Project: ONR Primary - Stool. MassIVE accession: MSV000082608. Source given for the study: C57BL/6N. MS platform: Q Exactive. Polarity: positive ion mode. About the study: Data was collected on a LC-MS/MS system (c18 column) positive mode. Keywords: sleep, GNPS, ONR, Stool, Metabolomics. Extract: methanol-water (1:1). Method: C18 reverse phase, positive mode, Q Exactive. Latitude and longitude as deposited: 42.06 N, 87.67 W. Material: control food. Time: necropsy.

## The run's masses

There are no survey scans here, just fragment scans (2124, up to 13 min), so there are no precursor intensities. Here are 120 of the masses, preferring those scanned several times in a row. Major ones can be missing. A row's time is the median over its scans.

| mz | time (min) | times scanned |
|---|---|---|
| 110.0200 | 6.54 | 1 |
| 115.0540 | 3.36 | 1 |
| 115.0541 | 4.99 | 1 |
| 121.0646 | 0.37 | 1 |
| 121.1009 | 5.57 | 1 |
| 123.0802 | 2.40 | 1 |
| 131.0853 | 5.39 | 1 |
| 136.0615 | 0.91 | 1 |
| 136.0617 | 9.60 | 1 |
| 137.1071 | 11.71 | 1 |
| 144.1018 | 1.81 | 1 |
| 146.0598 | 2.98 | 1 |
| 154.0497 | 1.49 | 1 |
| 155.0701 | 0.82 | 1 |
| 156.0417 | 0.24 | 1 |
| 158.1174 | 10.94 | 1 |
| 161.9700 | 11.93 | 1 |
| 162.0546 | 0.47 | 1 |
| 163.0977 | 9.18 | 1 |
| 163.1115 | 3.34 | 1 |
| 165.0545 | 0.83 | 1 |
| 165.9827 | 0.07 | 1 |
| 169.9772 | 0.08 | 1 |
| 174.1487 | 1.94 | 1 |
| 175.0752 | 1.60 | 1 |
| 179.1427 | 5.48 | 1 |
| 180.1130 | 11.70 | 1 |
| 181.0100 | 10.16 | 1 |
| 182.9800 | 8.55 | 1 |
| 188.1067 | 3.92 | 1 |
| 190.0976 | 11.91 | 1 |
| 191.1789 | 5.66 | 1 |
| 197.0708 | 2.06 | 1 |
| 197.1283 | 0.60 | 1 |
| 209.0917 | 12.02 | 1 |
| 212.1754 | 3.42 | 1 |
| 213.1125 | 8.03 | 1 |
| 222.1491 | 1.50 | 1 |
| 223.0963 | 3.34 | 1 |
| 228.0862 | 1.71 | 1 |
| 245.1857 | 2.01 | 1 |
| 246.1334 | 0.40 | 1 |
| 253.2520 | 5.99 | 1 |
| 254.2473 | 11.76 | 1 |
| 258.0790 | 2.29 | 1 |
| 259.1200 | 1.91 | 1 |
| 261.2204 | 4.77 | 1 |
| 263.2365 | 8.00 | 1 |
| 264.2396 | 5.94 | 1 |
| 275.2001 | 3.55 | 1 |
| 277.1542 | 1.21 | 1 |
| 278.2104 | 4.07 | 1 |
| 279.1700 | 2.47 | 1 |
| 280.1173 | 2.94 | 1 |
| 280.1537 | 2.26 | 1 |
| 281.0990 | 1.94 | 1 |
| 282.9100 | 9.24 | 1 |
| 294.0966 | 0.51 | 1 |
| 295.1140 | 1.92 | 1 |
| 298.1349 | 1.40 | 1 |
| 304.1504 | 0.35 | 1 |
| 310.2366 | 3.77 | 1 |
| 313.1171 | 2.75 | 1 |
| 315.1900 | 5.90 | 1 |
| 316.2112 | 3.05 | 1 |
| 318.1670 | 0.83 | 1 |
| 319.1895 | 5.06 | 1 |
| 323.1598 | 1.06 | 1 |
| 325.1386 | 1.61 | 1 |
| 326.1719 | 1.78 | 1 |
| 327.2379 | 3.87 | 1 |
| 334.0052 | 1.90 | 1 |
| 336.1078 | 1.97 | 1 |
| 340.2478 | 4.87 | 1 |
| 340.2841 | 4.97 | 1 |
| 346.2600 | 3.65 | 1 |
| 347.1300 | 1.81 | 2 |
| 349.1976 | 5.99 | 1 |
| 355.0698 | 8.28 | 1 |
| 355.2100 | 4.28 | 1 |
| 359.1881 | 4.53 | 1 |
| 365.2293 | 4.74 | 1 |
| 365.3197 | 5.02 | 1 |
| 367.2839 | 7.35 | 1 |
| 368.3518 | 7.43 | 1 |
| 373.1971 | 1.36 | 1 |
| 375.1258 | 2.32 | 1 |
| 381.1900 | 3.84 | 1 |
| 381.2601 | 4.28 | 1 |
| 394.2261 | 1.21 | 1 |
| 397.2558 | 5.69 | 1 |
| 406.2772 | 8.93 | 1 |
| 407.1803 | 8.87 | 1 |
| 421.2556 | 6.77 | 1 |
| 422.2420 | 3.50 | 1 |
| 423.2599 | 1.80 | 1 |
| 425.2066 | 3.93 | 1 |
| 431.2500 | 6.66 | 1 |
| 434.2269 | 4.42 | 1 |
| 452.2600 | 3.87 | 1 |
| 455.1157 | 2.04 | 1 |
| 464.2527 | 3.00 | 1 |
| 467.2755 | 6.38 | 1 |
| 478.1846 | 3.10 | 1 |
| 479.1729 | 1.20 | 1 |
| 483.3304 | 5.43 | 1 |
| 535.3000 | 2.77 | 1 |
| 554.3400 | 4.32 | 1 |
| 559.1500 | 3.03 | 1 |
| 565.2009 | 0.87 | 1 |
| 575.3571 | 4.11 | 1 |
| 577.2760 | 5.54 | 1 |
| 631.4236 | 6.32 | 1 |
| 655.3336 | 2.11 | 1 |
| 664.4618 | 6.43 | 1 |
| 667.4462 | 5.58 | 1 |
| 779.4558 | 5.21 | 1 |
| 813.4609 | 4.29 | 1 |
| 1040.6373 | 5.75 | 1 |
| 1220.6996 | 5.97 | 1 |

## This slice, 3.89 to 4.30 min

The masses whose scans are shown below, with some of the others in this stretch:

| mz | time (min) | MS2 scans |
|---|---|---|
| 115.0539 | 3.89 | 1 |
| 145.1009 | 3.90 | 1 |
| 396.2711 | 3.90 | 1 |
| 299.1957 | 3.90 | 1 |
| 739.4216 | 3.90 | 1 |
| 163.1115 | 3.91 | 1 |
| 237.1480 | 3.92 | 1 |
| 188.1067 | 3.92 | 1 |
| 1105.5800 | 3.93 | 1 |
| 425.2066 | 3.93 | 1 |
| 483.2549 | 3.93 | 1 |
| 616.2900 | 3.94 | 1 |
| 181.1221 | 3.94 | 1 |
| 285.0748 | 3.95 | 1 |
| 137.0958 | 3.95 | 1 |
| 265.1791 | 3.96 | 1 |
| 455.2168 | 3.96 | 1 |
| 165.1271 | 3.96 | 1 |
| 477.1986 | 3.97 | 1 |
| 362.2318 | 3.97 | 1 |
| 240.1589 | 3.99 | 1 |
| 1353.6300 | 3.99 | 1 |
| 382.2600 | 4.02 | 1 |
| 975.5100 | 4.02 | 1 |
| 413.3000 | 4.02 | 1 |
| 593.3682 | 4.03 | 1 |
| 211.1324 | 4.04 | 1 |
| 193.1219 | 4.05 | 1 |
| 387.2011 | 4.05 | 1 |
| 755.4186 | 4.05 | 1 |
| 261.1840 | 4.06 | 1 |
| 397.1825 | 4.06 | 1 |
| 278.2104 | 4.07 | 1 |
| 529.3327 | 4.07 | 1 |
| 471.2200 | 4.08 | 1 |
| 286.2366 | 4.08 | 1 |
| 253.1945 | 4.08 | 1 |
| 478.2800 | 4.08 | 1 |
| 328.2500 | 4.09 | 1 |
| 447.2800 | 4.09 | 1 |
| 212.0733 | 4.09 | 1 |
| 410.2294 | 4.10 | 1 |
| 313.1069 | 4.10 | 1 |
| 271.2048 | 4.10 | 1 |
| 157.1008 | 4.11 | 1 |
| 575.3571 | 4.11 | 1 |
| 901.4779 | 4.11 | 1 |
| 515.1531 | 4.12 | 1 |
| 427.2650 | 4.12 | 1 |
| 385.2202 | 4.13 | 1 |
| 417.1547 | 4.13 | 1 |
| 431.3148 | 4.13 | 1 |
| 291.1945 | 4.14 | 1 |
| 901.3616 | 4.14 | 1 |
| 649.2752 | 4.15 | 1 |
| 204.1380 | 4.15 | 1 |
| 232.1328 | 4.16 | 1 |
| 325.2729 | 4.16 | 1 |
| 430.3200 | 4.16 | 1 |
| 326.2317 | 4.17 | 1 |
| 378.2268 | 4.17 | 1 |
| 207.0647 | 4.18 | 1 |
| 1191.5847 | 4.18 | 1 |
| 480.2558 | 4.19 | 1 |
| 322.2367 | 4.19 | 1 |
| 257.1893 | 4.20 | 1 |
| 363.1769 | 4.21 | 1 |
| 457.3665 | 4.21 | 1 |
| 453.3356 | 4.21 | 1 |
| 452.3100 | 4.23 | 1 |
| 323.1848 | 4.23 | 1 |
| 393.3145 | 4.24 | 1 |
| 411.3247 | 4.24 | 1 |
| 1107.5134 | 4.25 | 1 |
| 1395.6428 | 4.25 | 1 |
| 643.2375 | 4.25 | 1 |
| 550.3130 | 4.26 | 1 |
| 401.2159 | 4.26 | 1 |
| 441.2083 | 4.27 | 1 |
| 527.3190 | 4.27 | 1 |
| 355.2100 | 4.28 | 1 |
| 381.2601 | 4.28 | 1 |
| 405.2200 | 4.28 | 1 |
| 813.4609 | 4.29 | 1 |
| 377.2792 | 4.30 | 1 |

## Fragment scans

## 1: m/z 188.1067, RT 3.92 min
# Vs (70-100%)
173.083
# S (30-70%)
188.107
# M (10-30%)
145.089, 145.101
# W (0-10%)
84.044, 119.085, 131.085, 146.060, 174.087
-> The ion is C12H14NO+. (p = 0.99).
Assigned peaks: 84.044: C4H6NO+ | 131.085: C10H11+ loss of C2H3NO | 145.089: C10H11N+• | 145.101: C11H13+ loss of HNCO | 146.060: C9H8NO+ loss of C3H6 | 173.083: C11H11NO+• | 188.107: precursor

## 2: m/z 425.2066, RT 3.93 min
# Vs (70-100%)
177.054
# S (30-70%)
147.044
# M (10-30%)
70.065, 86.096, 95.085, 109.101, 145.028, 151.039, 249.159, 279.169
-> Ion C24H29N2O5+, likely [M+H]+ of C24H28N2O5; structure open. (p = 0.99).
Assigned peaks: 70.065: C4H8N+ | 86.096: C5H12N+ | 95.085: C7H11+ | 109.101: C8H13+ | 145.028: C9H5O2+ | 147.044: C9H7O2+ | 151.039: C8H7O3+ | 177.054: C10H9O3+ | 249.159: C14H21N2O2+ | 279.169: C15H23N2O3+
Chance of each structure for C24H28N2O5 [M+H]+: COc1cc(C=CC(=O)NCCCCCNC(=O)C=Cc2ccc(O)cc2)ccc1O (in silico) 12% | COc1cc(C=CC(=O)N(CCCCCN)C(=O)C=Cc2ccc(O)cc2)ccc1O (in silico) 4% | not listed 84%

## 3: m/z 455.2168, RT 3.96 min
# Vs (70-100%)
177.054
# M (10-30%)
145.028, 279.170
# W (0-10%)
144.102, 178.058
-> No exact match. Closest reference: Diferuloyl putrescine, COc1cc(C=CC(=O)NCCCCNC(=O)C=Cc2ccc(O)c(OC)c2)ccc1O ([M+H]+ 441.2020), shifted by +14.0157 (+CH2). Formula C25H30N2O6, [M+H]+. Reads as one more CH2 (methylated form or homolog). The formula is firmer than the structure.
Assigned peaks: 145.028: C9H5O2+ | 177.054: C10H9O3+ | 279.170: C15H23N2O3+

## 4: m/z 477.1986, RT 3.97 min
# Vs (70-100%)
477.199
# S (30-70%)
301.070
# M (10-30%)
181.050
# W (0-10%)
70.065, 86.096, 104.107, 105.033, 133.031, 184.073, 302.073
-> Elutes with scan 3, and the two masses fit one molecule, C25H30N2O6, as [M+H]+ there and [M+Na]+ here. So this ion is probably C25H30N2NaO6+.
Assigned peaks: 70.065: C4H8N+ | 86.096: C5H12N+ | 104.107: C5H14NO+ | 105.033: C7H5O+ | 181.050: C9H9O4+ | 301.070: C16H13O6+ | 477.199: precursor

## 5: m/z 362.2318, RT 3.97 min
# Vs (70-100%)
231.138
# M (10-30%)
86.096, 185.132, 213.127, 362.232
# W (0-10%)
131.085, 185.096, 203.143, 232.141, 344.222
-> Ion C21H32NO4+, likely [M+H]+ of C21H31NO4; structure open. (p = 0.78).
Assigned peaks: 86.096: C5H12N+ | 131.085: C10H11+ | 185.096: C13H13O+ | 185.132: C14H17+ | 203.143: C14H19O+ | 213.127: C15H17O+ | 231.138: C15H19O2+ | 344.222: C21H30NO3+ loss of H2O | 362.232: precursor

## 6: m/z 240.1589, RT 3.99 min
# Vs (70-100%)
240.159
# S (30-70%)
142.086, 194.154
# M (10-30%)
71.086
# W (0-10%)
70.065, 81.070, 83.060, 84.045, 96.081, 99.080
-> The ion is C13H22NO3+. (p = 1.00). Class: Carboxylic acids and derivatives.
Assigned peaks: 70.065: C4H8N+ | 71.086: C5H11+ | 81.070: C6H9+ | 84.045: C4H6NO+ | 96.081: C6H10N+ | 99.080: C6H11O+ | 142.086: C7H12NO2+ loss of C6H10O | 194.154: C12H20NO+ loss of CH2O2 | 240.159: precursor

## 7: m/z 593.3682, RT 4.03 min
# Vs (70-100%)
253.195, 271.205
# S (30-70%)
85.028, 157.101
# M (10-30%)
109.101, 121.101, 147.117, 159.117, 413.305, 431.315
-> Ion C33H53O9+, likely [M+H]+ of C33H52O9; structure open. (p = 0.98).
Assigned peaks: 85.028: C4H5O2+ | 109.101: C8H13+ | 121.101: C9H13+ | 147.117: C11H15+ | 157.101: C12H13+ | 159.117: C12H15+ | 253.195: C19H25+ | 271.205: C19H27O+ | 413.305: C27H41O3+ | 431.315: C27H43O4+

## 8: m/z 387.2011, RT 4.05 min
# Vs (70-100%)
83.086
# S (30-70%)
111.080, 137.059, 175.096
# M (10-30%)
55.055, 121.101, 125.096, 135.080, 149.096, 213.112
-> Ion C19H31O8+, likely [M+H]+ of C19H30O8; structure open. This scan alone may not settle the call. (p = 0.73).
Assigned peaks: 55.055: C4H7+ | 83.086: C6H11+ | 111.080: C7H11O+ | 121.101: C9H13+ | 125.096: C8H13O+ | 135.080: C9H11O+ | 137.059: C8H9O2+ | 149.096: C10H13O+ | 175.096: C8H15O4+ | 213.112: C11H17O4+

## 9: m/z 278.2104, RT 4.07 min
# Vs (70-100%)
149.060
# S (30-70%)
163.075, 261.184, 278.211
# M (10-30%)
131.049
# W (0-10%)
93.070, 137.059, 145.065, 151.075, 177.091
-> The ion is C17H28NO2+. (p = 0.99).
Assigned peaks: 93.070: C7H9+ | 131.049: C9H7O+ | 137.059: C8H9O2+ | 145.065: C10H9O+ | 149.060: C9H9O2+ | 151.075: C9H11O2+ | 163.075: C10H11O2+ | 177.091: C11H13O2+ | 261.184: C17H25O2+ loss of NH3 | 278.211: precursor

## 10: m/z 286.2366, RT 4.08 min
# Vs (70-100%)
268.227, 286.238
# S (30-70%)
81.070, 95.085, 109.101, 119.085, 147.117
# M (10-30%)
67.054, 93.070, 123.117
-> Best ion formula, uncertain: C16H32NO3+. (p = 0.90).
Assigned peaks: 67.054: C5H7+ | 81.070: C6H9+ | 93.070: C7H9+ | 95.085: C7H11+ | 109.101: C8H13+ | 119.085: C9H11+ | 123.117: C9H15+ | 147.117: C11H15+ | 268.227: C16H30NO2+ loss of H2O | 286.238: precursor

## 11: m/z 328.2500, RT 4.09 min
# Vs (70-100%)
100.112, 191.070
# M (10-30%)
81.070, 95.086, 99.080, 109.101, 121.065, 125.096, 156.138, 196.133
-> By mass alone: 156.138 C9H18NO+, 125.096 C8H13O+, 121.065 C8H9O+, 109.101 C8H13+, 100.112 C6H14N+, 99.080 C6H11O+, 95.086 C7H11+, 81.070 C6H9+.

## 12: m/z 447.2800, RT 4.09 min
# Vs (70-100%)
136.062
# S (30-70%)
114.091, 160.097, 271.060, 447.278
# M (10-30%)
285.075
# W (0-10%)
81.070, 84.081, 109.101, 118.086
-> By mass alone: 160.097 C7H14NO3+, 136.062 C5H6N5+, 118.086 C5H12NO2+, 114.091 C6H12NO+, 109.101 C8H13+, 84.081 C5H10N+. Often a marker: 136.062 (protonated adenine); isomers are possible.

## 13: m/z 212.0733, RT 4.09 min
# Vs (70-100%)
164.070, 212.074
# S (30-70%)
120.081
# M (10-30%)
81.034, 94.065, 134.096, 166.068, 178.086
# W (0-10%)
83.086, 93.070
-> The ion is C10H14NO2S+. (p = 0.98).
Assigned peaks: 81.034: C5H5O+ | 83.086: C6H11+ | 93.070: C7H9+ | 94.065: C6H8N+ | 120.081: C8H10N+ loss of C2H4O2S | 134.096: C9H12N+ loss of CH2O2S | 164.070: C9H10NO2+ loss of CH4S | 166.068: C9H12NS+ loss of CH2O2 | 178.086: C10H12NO2+ loss of H2S | 212.074: precursor

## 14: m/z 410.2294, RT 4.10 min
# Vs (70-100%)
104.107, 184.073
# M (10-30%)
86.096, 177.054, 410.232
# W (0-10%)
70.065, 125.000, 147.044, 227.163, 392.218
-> lysophosphatidylcholine; LPC 10:1; C18H36NO7P; [M+H]+.
Assigned peaks: 70.065: C4H8N+ | 86.096: C5H12N+ | 104.107: C5H14NO+ | 125.000: C2H6O4P+ | 147.044: C9H7O2+ | 177.054: C10H9O3+ | 184.073: C5H15NO4P+ | 227.163: C13H23O3+ | 392.218: C18H35NO6P+ loss of H2O | 410.232: precursor

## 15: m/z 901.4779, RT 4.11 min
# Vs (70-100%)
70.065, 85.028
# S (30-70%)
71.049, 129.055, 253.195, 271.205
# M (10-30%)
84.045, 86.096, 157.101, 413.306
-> By mass alone: 157.101 C12H13+, 129.055 C6H9O3+, 86.096 C5H12N+, 85.028 C4H5O2+, 84.045 C4H6NO+, 71.049 C4H7O+, 70.065 C4H8N+. Often a marker: 86.096 (leucine or isoleucine immonium), 84.045 (glutamate or glutamine fragment), 70.065 (proline immonium); isomers are possible.

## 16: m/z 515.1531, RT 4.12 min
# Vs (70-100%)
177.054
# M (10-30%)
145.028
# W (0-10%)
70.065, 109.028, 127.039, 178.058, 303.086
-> Ion C26H27O11+, likely [M+H]+ of C26H26O11; structure open. (p = 0.71).
Assigned peaks: 109.028: C6H5O2+ | 145.028: C9H5O2+ | 177.054: C10H9O3+ | 303.086: C16H15O6+
Chance of each structure for C26H28O12 [M+H-H2O]+: COc1cc(C=CC(=O)OC2C(O)C(O)C(O)C(OC(=O)C=Cc3ccc(O)c(OC)c3)C2O)ccc1O 9% | COc1cc(C=CC(=O)OC2C(O)C(O)C(OC(=O)C=Cc3ccc(O)c(OC)c3)C(O)C2O)ccc1O 6% | not listed 85%

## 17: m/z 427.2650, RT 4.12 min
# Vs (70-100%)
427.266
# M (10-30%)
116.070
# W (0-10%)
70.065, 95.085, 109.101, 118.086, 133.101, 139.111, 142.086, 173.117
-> By mass alone: 173.117 C9H17O3+, 142.086 C7H12NO2+, 139.111 C9H15O+, 133.101 C10H13+, 118.086 C5H12NO2+, 116.070 C5H10NO2+, 109.101 C8H13+, 95.085 C7H11+, 70.065 C4H8N+. Often a marker: 70.065 (proline immonium); isomers are possible.

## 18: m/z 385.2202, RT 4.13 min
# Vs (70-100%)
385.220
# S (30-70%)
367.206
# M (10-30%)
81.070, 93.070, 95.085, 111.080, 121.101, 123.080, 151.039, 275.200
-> By mass alone: 123.080 C8H11O+, 121.101 C9H13+, 111.080 C7H11O+, 95.085 C7H11+, 93.070 C7H9+, 81.070 C6H9+.

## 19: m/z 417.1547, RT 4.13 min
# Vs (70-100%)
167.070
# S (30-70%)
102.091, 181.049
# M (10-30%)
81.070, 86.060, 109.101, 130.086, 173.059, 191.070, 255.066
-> Best ion formula, uncertain: C22H25O8+. (p = 0.62).
Assigned peaks: 81.070: C6H9+ | 109.101: C8H13+ | 167.070: C9H11O3+ | 173.059: C11H9O2+ | 181.049: C9H9O4+ | 191.070: C11H11O3+ | 255.066: C15H11O4+
Chance of each structure: Ciwujiatone, COc1cc(C(=O)C2COC(c3cc(OC)c(O)c(OC)c3)C2CO)cc(OC)c1O as [M+H-H2O]+ 18% | COc1cc(C2OCC3C(c4cc(OC)c(O)c(OC)c4)OCC23)cc(C=O)c1O as [M+H]+ 5% | COc1cc(C2OCC3C(c4cc(OC)c5c(c4)OCO5)OCC23)cc(OC)c1O as [M+H]+ 4% | not listed 73%

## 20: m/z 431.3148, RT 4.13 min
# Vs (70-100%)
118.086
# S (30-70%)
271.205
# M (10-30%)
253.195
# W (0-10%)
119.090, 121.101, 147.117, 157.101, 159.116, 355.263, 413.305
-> Best ion formula, uncertain: C27H43O4+. This scan alone may not settle the call. Some main peaks are unassigned, so the spectrum may be mixed.

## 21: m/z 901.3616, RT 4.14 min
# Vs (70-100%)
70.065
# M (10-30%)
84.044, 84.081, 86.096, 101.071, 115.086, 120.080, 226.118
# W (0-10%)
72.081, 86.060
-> By mass alone: 120.080 C8H10N+, 115.086 C5H11N2O+, 101.071 C4H9N2O+, 86.096 C5H12N+, 86.060 C4H8NO+, 84.081 C5H10N+, 84.044 C4H6NO+, 72.081 C4H10N+, 70.065 C4H8N+. Often a marker: 120.080 (phenylalanine immonium), 86.096 (leucine or isoleucine immonium), 84.044 (glutamate or glutamine fragment); isomers are possible.

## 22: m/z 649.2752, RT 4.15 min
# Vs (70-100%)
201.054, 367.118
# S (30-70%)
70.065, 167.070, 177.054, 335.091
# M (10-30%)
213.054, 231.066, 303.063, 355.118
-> Ion C35H41N2O10+, likely [M+H]+ of C35H40N2O10; structure open. (p = 0.82).
Assigned peaks: 70.065: C4H8N+ | 167.070: C9H11O3+ | 177.054: C10H9O3+ | 201.054: C12H9O3+ | 213.054: C13H9O3+ | 231.066: C13H11O4+ | 335.091: C20H15O5+ | 355.118: C20H19O6+ | 367.118: C21H19O6+
Chance of each structure for C35H40N2O10 [M+H]+: COc1cc(C=CC(=O)NCCCCNC(=O)C=Cc2cc(OC)c3c(c2)C(CO)C(c2cc(OC)c(O)c(OC)c2)O3)ccc1O (in silico) 10% | not listed 90%

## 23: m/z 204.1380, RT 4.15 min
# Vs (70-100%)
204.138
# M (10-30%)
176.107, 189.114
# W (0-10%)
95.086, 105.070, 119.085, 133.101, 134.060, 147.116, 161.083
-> Best ion formula, uncertain: C13H18NO+. (p = 0.90).
Assigned peaks: 95.086: C7H11+ | 105.070: C8H9+ loss of C5H9NO | 119.085: C9H11+ loss of C4H7NO | 133.101: C10H13+ loss of C3H5NO | 134.060: C8H8NO+ loss of C5H10 | 147.116: C11H15+ loss of C2H3NO | 161.083: C10H11NO+• | 176.107: C11H14NO+ loss of C2H4 | 189.114: C12H15NO+• | 204.138: precursor

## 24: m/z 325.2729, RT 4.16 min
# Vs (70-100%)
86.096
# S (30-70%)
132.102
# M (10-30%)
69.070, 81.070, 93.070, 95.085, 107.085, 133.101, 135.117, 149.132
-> By mass alone: 149.132 C11H17+, 135.117 C10H15+, 107.085 C8H11+, 95.085 C7H11+, 93.070 C7H9+, 86.096 C5H12N+, 81.070 C6H9+, 69.070 C5H9+. Often a marker: 86.096 (leucine or isoleucine immonium); isomers are possible.

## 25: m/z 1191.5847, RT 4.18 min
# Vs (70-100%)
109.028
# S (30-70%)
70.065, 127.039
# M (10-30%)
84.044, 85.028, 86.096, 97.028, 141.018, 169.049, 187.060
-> By mass alone: 169.049 C8H9O4+, 127.039 C6H7O3+, 109.028 C6H5O2+, 97.028 C5H5O2+, 86.096 C5H12N+, 85.028 C4H5O2+, 84.044 C4H6NO+, 70.065 C4H8N+. Often a marker: 70.065 (proline immonium); isomers are possible.

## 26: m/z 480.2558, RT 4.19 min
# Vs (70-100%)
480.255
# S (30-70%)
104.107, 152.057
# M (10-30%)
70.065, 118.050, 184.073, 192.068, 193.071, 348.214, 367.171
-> Losses from the precursor: C5H8O4 to 348.214. By mass alone: 118.050 C4H8NO3+, 104.107 C5H14NO+, 70.065 C4H8N+. Often a marker: 104.107 (choline), 70.065 (proline immonium); isomers are possible.

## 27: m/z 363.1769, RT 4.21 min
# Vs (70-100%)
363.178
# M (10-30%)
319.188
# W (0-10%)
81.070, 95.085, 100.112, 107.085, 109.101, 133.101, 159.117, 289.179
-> Best ion formula, uncertain: C18H28NaO6+. (p = 0.80).
Assigned peaks: 81.070: C6H9+ | 95.085: C7H11+ | 107.085: C8H11+ | 109.101: C8H13+ | 133.101: C10H13+ | 159.117: C12H15+ | 289.179: C18H25O3+ | 319.188: C17H28NaO4+ loss of CO2 | 363.178: precursor

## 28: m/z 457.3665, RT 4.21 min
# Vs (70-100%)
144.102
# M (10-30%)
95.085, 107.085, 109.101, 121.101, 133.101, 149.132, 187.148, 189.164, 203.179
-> The ion is C30H49O3+. (p = 1.00).
Assigned peaks: 95.085: C7H11+ | 107.085: C8H11+ | 109.101: C8H13+ | 121.101: C9H13+ | 133.101: C10H13+ | 149.132: C11H17+ | 187.148: C14H19+ | 189.164: C14H21+ | 203.179: C15H23+

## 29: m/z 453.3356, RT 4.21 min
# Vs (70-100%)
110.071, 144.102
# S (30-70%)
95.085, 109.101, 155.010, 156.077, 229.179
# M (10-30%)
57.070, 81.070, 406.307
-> By mass alone: 156.077 C6H10N3O2+, 144.102 C7H14NO2+, 110.071 C5H8N3+, 109.101 C8H13+, 95.085 C7H11+, 81.070 C6H9+, 57.070 C4H9+. Often a marker: 110.071 (histidine immonium); isomers are possible.

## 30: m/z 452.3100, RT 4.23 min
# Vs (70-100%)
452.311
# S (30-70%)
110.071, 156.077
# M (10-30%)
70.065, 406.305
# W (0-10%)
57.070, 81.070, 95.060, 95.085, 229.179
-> Best ion formula, uncertain: C24H42N3O5+. This scan alone may not settle the call. (p = 0.72).
Assigned peaks: 57.070: C4H9+ | 70.065: C4H8N+ | 81.070: C6H9+ | 95.060: C5H7N2+ | 95.085: C7H11+ | 110.071: C5H8N3+ | 156.077: C6H10N3O2+ | 229.179: C13H25O3+ | 406.305: C23H40N3O3+ loss of CH2O2 | 452.311: precursor
Chance of each structure for C24H41N3O5 [M+H]+: O=C(O)CCCCCCCCCCCCCCCCC(=O)NC(Cc1cnc[nH]1)C(=O)O (in silico) 13% | not listed 87%

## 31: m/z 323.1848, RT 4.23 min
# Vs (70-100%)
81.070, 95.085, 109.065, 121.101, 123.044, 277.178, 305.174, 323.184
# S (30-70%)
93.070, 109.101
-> Losses from the precursor: H2O to 305.174, CH2O2 to 277.178. By mass alone: 123.044 C7H7O2+, 121.101 C9H13+, 109.101 C8H13+, 109.065 C7H9O+, 95.085 C7H11+, 93.070 C7H9+, 81.070 C6H9+.

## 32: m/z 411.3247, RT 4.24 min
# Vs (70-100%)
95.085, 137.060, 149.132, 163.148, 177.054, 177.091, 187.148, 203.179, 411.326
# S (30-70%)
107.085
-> By mass alone: 163.148 C12H19+, 149.132 C11H17+, 107.085 C8H11+, 95.085 C7H11+.

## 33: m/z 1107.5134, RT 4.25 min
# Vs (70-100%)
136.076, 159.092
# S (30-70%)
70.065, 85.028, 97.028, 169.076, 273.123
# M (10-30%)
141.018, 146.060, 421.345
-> Best ion formula, uncertain: C56H71N10O14+. (p = 0.78).
Assigned peaks: 70.065: C4H8N+ | 85.028: C4H5O2+ | 97.028: C5H5O2+ | 136.076: C8H10NO+ | 141.018: C6H5O4+ | 146.060: C9H8NO+ | 159.092: C10H11N2+ | 169.076: C11H9N2+ | 273.123: C15H17N2O3+ | 421.345: C30H45O+

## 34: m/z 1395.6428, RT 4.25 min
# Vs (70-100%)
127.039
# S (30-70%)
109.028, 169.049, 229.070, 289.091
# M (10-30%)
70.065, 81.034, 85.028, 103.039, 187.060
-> By mass alone: 127.039 C6H7O3+, 109.028 C6H5O2+, 103.039 C4H7O3+, 85.028 C4H5O2+, 81.034 C5H5O+, 70.065 C4H8N+. Often a marker: 70.065 (proline immonium); isomers are possible.

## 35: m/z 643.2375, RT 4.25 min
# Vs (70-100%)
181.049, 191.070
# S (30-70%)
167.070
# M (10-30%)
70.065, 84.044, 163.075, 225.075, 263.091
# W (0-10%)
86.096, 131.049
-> [M+H]+, C33H38O13, COc1cc(C(=O)C(CO)Oc2c(OC)cc(C3OCC4C(c5cc(OC)c(O)c(OC)c5)OCC34)cc2OC)cc(OC)c1O, HDPP-syringaresinol [level 2].
Assigned peaks: 131.049: C9H7O+ | 163.075: C10H11O2+ | 167.070: C9H11O3+ | 181.049: C9H9O4+ from *C(=O)c1cc(OC)c(O)c(OC)c1 | 191.070: C11H11O3+ | 225.075: C11H13O5+ from *C(CO)C(=O)c1cc(OC)c(O)c(OC)c1 | 263.091: C14H15O5+

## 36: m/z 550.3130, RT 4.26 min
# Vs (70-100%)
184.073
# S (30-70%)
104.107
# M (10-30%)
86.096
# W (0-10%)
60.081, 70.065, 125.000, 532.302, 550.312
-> The ion is C26H49NO9P+. (p = 0.93). Class: Glycerophospholipids.
Assigned peaks: 60.081: C3H10N+ | 70.065: C4H8N+ | 86.096: C5H12N+ | 104.107: C5H14NO+ | 125.000: C2H6O4P+ | 184.073: C5H15NO4P+ | 550.312: precursor

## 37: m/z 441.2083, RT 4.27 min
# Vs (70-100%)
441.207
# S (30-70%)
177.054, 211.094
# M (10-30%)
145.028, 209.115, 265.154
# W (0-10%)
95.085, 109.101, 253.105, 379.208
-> Ion C20H34NaO9+, likely [M+Na]+ of C20H34O9; structure open. (p = 0.82).
Assigned peaks: 95.085: C7H11+ | 109.101: C8H13+ | 145.028: C9H5O2+ | 177.054: C10H9O3+ | 209.115: C10H18NaO3+ | 211.094: C9H16NaO4+ | 253.105: C11H18NaO5+ | 379.208: C19H32NaO6+ loss of CH2O3 | 441.207: precursor

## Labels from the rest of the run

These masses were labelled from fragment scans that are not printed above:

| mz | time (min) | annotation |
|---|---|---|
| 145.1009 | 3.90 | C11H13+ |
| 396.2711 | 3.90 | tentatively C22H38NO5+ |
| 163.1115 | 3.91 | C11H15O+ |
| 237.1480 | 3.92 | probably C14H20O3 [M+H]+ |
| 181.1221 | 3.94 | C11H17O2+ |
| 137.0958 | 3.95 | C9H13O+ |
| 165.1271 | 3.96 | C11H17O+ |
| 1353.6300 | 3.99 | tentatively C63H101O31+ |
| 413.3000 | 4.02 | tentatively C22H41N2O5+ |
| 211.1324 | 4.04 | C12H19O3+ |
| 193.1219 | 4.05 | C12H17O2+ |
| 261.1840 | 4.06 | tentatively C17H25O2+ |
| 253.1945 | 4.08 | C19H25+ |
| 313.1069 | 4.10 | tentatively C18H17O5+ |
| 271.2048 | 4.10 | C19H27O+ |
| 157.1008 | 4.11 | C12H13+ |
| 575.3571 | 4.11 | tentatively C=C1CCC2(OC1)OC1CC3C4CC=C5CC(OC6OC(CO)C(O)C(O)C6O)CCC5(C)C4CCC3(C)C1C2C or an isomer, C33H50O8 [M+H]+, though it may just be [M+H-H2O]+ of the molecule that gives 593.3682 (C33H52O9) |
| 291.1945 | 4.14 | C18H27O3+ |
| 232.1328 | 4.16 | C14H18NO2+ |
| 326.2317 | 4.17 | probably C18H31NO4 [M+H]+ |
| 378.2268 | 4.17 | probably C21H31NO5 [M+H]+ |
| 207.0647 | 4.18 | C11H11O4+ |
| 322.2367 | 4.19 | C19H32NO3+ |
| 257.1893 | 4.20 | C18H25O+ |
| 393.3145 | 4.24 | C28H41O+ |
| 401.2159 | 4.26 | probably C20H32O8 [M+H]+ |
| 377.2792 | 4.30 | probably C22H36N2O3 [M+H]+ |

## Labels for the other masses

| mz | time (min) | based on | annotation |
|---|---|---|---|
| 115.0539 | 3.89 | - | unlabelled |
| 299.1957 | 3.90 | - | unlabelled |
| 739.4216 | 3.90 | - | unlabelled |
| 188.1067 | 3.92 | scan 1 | C12H14NO+ |
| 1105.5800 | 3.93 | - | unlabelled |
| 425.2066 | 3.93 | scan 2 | probably C24H28N2O5 [M+H]+ |
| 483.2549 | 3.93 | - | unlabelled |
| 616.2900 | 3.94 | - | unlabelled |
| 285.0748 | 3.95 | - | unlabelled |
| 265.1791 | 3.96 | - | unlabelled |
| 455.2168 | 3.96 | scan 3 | probably C25H30N2O6 [M+H]+ |
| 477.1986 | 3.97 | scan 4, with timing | probably [M+Na]+ of the molecule that gives 455.2168 (C25H30N2O6) |
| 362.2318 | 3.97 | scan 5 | probably C21H31NO4 [M+H]+ |
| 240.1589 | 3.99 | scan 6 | C13H22NO3+ |
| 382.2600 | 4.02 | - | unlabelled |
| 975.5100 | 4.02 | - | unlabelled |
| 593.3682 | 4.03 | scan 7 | probably C33H52O9 [M+H]+ |
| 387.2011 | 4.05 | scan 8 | probably C19H30O8 [M+H]+ |
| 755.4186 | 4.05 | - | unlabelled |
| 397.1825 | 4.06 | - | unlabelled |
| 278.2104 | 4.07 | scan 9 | C17H28NO2+ |
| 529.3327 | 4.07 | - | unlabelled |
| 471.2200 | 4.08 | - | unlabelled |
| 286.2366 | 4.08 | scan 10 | tentatively C16H32NO3+ |
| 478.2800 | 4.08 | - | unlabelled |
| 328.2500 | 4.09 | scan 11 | unlabelled |
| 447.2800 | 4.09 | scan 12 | unlabelled |
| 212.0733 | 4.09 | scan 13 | C10H14NO2S+ |
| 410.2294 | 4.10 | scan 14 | LPC 10:1, C18H36NO7P [M+H]+ |
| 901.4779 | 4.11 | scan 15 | unlabelled |
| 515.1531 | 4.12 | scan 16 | probably C26H26O11 [M+H]+ |
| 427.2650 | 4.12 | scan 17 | unlabelled |
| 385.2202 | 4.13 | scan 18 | unlabelled |
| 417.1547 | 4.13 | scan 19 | tentatively C22H25O8+ |
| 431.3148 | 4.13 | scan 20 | tentatively C27H43O4+ (the spectrum may be mixed) |
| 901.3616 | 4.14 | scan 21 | unlabelled |
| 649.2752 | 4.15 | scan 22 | probably C35H40N2O10 [M+H]+ |
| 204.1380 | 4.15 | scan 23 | tentatively C13H18NO+ |
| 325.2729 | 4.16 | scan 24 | unlabelled |
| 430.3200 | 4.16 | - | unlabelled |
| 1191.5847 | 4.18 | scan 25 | unlabelled |
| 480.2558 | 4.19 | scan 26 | unlabelled |
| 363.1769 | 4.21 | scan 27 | tentatively C18H28NaO6+ |
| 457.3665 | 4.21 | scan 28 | C30H49O3+ |
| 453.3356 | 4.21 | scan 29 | unlabelled |
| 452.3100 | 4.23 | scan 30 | tentatively C24H42N3O5+ |
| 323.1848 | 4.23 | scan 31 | unlabelled |
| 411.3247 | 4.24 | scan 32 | unlabelled |
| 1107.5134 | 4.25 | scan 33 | tentatively C56H71N10O14+ |
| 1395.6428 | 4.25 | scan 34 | unlabelled |
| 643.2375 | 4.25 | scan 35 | putatively HDPP-syringaresinol, C33H38O13 [M+H]+ |
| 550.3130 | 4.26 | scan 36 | C26H49NO9P+ |
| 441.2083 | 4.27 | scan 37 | probably C20H34O9 [M+Na]+ |
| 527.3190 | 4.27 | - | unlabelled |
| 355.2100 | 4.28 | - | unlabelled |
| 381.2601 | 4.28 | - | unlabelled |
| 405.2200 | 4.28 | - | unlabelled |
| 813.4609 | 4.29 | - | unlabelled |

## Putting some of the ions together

- At 3.96 min, 2 masses probably come from one molecule, C25H30N2O6: 455.2168 [M+H]+ and 477.1986 [M+Na]+.